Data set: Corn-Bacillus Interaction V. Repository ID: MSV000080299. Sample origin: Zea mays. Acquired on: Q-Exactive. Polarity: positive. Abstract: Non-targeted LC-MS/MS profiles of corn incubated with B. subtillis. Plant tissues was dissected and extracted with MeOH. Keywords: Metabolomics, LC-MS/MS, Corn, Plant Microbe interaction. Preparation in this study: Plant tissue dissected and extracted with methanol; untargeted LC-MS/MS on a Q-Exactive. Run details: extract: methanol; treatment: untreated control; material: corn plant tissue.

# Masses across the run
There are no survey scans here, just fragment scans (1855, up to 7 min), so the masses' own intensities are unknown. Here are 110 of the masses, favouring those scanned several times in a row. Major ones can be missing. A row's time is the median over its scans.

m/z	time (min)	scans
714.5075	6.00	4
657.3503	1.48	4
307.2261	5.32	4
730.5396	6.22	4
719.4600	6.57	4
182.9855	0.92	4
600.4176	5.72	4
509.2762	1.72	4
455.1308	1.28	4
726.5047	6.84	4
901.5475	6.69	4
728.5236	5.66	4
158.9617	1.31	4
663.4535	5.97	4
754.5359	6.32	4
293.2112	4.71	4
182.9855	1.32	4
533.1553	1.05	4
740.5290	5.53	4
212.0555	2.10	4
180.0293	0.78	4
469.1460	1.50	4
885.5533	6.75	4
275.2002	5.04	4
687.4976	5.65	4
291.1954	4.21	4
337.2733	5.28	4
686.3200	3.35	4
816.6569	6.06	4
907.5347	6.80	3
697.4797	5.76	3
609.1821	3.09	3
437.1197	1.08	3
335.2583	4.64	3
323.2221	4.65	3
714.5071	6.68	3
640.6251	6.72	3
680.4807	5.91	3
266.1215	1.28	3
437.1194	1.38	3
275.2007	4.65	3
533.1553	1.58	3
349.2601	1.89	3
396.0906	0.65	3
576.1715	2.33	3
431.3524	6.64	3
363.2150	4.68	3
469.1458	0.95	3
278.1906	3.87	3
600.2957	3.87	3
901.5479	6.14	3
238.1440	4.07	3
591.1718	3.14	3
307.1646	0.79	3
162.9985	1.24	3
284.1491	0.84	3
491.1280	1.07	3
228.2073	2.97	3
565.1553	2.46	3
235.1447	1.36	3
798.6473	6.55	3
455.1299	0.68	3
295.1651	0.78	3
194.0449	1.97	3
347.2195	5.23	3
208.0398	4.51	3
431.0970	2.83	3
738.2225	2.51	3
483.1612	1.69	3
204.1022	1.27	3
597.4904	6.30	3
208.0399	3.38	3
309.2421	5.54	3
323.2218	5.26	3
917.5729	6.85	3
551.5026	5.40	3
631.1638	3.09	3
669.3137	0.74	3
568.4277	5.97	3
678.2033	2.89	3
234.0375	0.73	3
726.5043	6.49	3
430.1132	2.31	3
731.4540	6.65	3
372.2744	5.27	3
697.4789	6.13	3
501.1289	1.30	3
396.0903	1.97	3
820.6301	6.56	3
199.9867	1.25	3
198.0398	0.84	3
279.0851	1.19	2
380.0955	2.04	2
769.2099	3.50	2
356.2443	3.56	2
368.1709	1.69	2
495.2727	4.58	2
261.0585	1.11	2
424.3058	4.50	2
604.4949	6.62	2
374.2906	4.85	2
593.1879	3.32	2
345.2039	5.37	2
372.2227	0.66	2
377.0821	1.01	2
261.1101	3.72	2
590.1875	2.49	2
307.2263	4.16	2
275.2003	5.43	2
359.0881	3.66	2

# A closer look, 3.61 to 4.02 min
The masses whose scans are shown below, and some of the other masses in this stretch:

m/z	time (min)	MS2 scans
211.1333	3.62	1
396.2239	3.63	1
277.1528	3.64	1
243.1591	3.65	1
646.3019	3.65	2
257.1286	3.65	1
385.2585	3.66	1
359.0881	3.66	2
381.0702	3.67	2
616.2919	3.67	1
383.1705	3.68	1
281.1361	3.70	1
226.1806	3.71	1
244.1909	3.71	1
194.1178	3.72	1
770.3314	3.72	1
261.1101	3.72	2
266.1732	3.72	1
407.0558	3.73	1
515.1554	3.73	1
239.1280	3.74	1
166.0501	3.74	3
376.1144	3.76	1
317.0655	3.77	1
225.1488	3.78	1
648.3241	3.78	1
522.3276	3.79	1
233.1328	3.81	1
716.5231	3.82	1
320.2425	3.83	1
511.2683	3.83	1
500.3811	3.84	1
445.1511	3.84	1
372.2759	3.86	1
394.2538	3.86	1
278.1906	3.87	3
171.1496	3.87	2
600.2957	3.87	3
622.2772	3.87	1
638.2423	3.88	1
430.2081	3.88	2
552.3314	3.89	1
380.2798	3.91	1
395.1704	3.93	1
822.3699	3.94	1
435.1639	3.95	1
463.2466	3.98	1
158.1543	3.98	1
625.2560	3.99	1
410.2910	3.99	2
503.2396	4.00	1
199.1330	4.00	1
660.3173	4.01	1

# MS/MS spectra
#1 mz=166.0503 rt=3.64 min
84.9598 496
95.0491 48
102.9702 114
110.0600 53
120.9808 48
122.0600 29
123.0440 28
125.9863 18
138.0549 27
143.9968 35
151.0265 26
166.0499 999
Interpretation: Reads as calcium adduct ion (CaC2H12N3O3+).

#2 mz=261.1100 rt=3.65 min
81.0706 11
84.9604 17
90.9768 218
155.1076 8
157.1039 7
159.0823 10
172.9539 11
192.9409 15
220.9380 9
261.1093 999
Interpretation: Reads as inorganic or metal-containing ion.

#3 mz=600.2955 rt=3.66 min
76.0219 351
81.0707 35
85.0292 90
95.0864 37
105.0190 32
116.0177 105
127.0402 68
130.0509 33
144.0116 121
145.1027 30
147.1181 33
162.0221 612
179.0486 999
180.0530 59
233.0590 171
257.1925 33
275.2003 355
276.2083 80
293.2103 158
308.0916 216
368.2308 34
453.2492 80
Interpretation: Ion formula probably C28H46N3O9S+.
Peak assignments: 453.2492 = C24H37O8+; 293.2103 = C18H29O3+; 275.2003 = C18H27O2+; 162.0221 = C5H8NO3S+; 144.0116 = C5H6NO2S+; 85.0292 = C4H5O2+; 76.0219 = C2H6NS+

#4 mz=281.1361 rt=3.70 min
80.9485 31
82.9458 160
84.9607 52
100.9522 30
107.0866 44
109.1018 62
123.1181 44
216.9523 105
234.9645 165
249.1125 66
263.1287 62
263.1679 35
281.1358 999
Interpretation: Ion formula probably C13H22NaO5+. A better scan would help confirm this.

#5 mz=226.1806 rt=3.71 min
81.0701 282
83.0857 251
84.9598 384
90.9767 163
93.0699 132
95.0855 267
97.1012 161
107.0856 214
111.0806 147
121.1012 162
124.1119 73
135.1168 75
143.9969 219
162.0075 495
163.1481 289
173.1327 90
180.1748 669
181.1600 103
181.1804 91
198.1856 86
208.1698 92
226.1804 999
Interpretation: Ion formula probably C13H24NO2+.
Peak assignments: 226.1804 = C13H24NO2+ precursor; 208.1698 = C13H22NO+; 198.1856 = C12H24NO+; 180.1748 = C12H22N+; 173.1327 = C13H17+; 163.1481 = C12H19+; 135.1168 = C10H15+; 124.1119 = C8H14N+; 121.1012 = C9H13+; 111.0806 = C7H11O+; 107.0856 = C8H11+; 97.1012 = C7H13+; 95.0855 = C7H11+; 93.0699 = C7H9+; 83.0857 = C6H11+; 81.0701 = C6H9+

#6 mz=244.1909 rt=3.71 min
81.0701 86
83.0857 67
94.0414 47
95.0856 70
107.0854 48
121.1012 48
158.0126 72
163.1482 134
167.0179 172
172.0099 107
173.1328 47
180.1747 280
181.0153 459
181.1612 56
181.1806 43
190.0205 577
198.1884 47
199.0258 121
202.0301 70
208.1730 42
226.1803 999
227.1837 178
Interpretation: [M+H]+ of C13H25NO3; probably N-Undecanoylglycine, CCCCCCCCCCC(=O)NCC(=O)O or a near isomer. Much of the strong signal is not assigned to this ion.

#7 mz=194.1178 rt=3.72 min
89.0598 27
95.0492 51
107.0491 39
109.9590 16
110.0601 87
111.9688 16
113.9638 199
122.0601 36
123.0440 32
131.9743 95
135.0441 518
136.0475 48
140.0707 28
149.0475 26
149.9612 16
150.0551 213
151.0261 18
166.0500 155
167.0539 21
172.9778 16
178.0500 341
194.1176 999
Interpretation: Ion C11H16NO2+, likely [M+H]+ of C11H15NO2; structure open.
Peak assignments: 194.1176 = C11H16NO2+ precursor; 150.0551 = C8H8NO2+; 140.0707 = C7H10NO2+; 135.0441 = C8H7O2+; 123.0440 = C7H7O2+; 122.0601 = C7H8NO+; 110.0601 = C6H8NO+; 107.0491 = C7H7O+; 95.0492 = C6H7O+

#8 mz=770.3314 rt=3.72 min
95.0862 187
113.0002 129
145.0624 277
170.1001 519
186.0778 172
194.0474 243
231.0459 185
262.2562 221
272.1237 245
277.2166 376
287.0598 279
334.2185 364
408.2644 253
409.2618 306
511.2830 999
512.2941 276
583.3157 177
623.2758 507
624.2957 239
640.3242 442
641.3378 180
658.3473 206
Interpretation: Fragments with one fitting formula: 95.0862 C7H11+.

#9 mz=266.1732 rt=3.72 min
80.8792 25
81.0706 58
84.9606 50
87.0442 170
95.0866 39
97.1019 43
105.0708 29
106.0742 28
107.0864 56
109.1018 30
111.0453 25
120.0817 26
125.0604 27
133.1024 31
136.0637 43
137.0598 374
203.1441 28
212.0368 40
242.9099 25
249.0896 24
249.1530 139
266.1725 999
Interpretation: Appears at about the same time as scan 6, and the two masses fit one molecule, C13H25NO3, as [M+H]+ there and [M+Na]+ here. Tentatively N-Undecanoylglycine, CCCCCCCCCCC(=O)NCC(=O)O or a related isomer (C13H25NO3, [M+Na]+). Another ion of the same compound would help confirm this.
Peak assignments: 266.1725 = C13H25NNaO3+ precursor; 137.0598 = C8H9O2+; 125.0604 = C7H9O2+; 120.0817 = C8H10N+; 109.1018 = C8H13+; 107.0864 = C8H11+; 105.0708 = C8H9+; 97.1019 = C7H13+; 87.0442 = C4H7O2+; 81.0706 = C6H9+

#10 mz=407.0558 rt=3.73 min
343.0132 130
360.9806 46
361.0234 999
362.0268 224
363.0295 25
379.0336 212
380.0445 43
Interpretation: Ion formula probably C25H11O6+. Possibly formed in the source. Much of the strong signal is not assigned to this ion.

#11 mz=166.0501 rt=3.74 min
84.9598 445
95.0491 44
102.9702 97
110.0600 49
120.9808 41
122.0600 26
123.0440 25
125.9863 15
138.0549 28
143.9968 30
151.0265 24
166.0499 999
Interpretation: Reads as calcium adduct ion (CaC2H12N3O3+).

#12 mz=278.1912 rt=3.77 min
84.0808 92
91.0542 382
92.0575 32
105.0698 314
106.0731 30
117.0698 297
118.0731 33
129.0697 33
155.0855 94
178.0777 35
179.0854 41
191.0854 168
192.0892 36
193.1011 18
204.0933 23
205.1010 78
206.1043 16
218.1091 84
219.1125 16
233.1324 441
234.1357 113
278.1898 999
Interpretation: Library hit: Amitriptyline; C20H23N; [M+H]+; C(C=C1c2ccccc2CCc2ccccc21)CN(C)C. Compound class: Benzenoids > Dibenzocycloheptenes.
Peak assignments: 278.1898 = C20H24N+ precursor; 233.1324 = C18H17+; 218.1091 = C17H14+•; 205.1010 = C16H13+ (*C=C1c2ccccc2CCc2ccccc21); 193.1011 = C15H13+; 191.0854 = C15H11+; 179.0854 = C14H11+; 155.0855 = C12H11+; 129.0697 = C10H9+; 117.0698 = C9H9+; 105.0698 = C8H9+; 91.0542 = C7H7+ benzyl/tropylium; 84.0808 = C5H10N+

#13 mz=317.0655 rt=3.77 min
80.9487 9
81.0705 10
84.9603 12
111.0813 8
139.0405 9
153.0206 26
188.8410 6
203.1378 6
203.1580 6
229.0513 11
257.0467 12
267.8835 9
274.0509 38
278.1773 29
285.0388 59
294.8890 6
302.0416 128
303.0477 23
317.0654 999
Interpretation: Composition C16H13O7+; not identified further.
Peak assignments: 317.0654 = C16H13O7+ precursor; 302.0416 = C15H10O7+•; 285.0388 = C15H9O6+

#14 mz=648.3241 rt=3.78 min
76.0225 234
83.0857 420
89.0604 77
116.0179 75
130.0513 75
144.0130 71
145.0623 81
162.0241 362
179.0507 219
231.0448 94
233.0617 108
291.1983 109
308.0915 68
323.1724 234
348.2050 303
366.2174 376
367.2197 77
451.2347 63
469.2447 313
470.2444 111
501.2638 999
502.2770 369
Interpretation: Fragments with one fitting formula: 89.0604 C4H9O2+, 83.0857 C6H11+.

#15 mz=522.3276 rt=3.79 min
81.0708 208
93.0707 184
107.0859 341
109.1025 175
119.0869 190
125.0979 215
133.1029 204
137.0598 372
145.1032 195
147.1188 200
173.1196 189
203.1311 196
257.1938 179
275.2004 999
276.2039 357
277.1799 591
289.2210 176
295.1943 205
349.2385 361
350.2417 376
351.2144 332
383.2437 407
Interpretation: Fragments with one fitting formula: 107.0859 C8H11+.

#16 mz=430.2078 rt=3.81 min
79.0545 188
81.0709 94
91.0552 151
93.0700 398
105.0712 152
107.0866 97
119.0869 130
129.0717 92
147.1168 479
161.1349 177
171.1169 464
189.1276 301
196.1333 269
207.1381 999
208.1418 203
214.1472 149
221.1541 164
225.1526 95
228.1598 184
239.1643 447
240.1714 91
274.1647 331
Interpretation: Ion formula probably C20H32NO9+.
Peak assignments: 274.1647 = C13H24NO5+; 239.1643 = C14H23O3+; 228.1598 = C12H22NO3+; 221.1541 = C14H21O2+; 207.1381 = C13H19O2+; 196.1333 = C11H18NO2+; 189.1276 = C13H17O+; 171.1169 = C13H15+; 147.1168 = C11H15+; 93.0700 = C7H9+; 91.0552 = C7H7+; 81.0709 = C6H9+; 79.0545 = C6H7+

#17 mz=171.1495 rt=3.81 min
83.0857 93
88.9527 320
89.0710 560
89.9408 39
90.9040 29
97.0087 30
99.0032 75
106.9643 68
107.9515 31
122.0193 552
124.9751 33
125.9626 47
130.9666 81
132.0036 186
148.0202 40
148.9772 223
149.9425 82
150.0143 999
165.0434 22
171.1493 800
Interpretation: Ion formula probably C9H19N2O+. This spectrum alone may not be enough to confirm it. Much of the strong signal is not assigned to this ion.

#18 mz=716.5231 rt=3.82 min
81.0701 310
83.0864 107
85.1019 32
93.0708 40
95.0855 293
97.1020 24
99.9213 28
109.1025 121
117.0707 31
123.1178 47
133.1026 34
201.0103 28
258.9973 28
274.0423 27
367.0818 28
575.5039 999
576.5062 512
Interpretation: Level 3: PE 34:2 | C39H74NO8P | [M+H]+.
Peak assignments: 575.5039 = C37H67O4+; 123.1178 = C9H15+; 95.0855 = C7H11+; 83.0864 = C6H11+; 81.0701 = C6H9+

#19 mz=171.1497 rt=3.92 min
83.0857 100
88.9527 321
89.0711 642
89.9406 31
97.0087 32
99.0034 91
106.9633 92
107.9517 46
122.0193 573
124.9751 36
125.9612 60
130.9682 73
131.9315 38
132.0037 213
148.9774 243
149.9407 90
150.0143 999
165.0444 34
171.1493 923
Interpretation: Ion formula probably C9H19N2O+. This spectrum alone may not be enough to confirm it. Much of the strong signal is not assigned to this ion.

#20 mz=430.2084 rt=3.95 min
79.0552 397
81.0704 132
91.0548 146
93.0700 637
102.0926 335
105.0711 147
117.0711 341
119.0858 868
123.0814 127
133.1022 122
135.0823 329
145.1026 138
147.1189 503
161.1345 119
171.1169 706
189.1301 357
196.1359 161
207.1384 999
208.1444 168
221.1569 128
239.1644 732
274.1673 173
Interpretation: Fragments with one fitting formula: 171.1169 C13H15+, 119.0858 C9H11+, 93.0700 C7H9+, 91.0548 C7H7+, 81.0704 C6H9+.

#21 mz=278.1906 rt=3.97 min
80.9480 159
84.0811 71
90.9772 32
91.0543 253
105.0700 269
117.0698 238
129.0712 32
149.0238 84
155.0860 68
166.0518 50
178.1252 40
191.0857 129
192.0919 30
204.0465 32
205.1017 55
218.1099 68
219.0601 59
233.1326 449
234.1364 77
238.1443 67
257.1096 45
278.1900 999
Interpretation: Composition C20H24N+; not identified further. Class: Dibenzocycloheptenes.
Peak assignments: 278.1900 = C20H24N+ precursor; 233.1326 = C18H17+; 218.1099 = C17H14+•; 205.1017 = C16H13+; 191.0857 = C15H11+; 155.0860 = C12H11+; 117.0698 = C9H9+; 105.0700 = C8H9+; 91.0543 = C7H7+; 84.0811 = C5H10N+

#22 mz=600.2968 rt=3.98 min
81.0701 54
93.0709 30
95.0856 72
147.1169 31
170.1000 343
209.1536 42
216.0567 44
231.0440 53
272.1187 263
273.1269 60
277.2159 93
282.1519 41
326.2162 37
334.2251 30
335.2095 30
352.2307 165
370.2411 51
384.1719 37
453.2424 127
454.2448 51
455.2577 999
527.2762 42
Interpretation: Fragments with one fitting formula: 95.0856 C7H11+, 81.0701 C6H9+.

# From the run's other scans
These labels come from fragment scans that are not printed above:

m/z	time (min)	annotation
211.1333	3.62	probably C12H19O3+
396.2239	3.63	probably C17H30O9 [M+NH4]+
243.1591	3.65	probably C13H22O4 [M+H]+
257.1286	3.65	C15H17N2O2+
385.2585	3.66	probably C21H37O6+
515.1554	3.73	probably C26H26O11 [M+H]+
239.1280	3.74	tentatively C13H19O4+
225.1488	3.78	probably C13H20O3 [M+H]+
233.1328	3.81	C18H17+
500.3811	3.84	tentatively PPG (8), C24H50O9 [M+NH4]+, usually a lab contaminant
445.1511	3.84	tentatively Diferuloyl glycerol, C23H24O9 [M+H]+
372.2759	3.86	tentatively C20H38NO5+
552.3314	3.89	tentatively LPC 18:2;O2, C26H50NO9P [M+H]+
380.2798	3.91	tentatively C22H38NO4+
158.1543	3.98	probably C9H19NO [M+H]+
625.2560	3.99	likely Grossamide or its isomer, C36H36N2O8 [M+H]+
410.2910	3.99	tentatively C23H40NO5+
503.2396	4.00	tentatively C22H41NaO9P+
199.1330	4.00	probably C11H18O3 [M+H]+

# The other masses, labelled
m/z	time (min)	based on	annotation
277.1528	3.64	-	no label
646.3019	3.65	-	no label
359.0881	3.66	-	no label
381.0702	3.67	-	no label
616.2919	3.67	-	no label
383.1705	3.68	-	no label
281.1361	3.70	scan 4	tentatively C13H22NaO5+
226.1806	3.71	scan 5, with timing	probably [M+H-H2O]+ of the molecule that gives 244.1909 (likely N-Undecanoylglycine or an isomer)
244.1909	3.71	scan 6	likely N-Undecanoylglycine or an isomer, C13H25NO3 [M+H]+ (the spectrum may be mixed)
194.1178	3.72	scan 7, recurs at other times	probably C11H15NO2 [M+H]+ (perhaps background, or a peak's tail)
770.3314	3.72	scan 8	no label
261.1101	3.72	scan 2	probably an inorganic or metal-containing ion
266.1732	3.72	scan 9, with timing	probably [M+Na]+ of the molecule that gives 244.1909 (likely N-Undecanoylglycine or an isomer)
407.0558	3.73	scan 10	tentatively C25H11O6+ (the spectrum may be mixed)
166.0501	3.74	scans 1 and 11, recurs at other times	probably a calcium adduct ion (perhaps background, or a peak's tail)
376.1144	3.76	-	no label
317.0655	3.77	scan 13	C16H13O7+
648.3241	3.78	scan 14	no label
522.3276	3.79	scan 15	no label
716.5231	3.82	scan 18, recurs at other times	PE 34:2, C39H74NO8P [M+H]+ (perhaps background, or a peak's tail)
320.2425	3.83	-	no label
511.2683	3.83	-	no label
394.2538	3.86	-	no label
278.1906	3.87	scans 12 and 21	putatively Amitriptyline, C20H23N [M+H]+
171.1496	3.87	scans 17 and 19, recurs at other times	tentatively C9H19N2O+ (the spectrum may be mixed) (perhaps background, or a peak's tail)
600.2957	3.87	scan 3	tentatively C28H46N3O9S+
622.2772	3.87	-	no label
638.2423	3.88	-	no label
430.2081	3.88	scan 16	tentatively C20H32NO9+
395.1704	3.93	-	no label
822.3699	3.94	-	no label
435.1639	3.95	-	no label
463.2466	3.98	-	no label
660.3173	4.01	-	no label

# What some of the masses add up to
- At 3.71 min, 3 masses probably come from one molecule, likely N-Undecanoylglycine or an isomer (C13H25NO3): 244.1909 [M+H]+, 266.1732 [M+Na]+ and 226.1806 [M+H-H2O]+.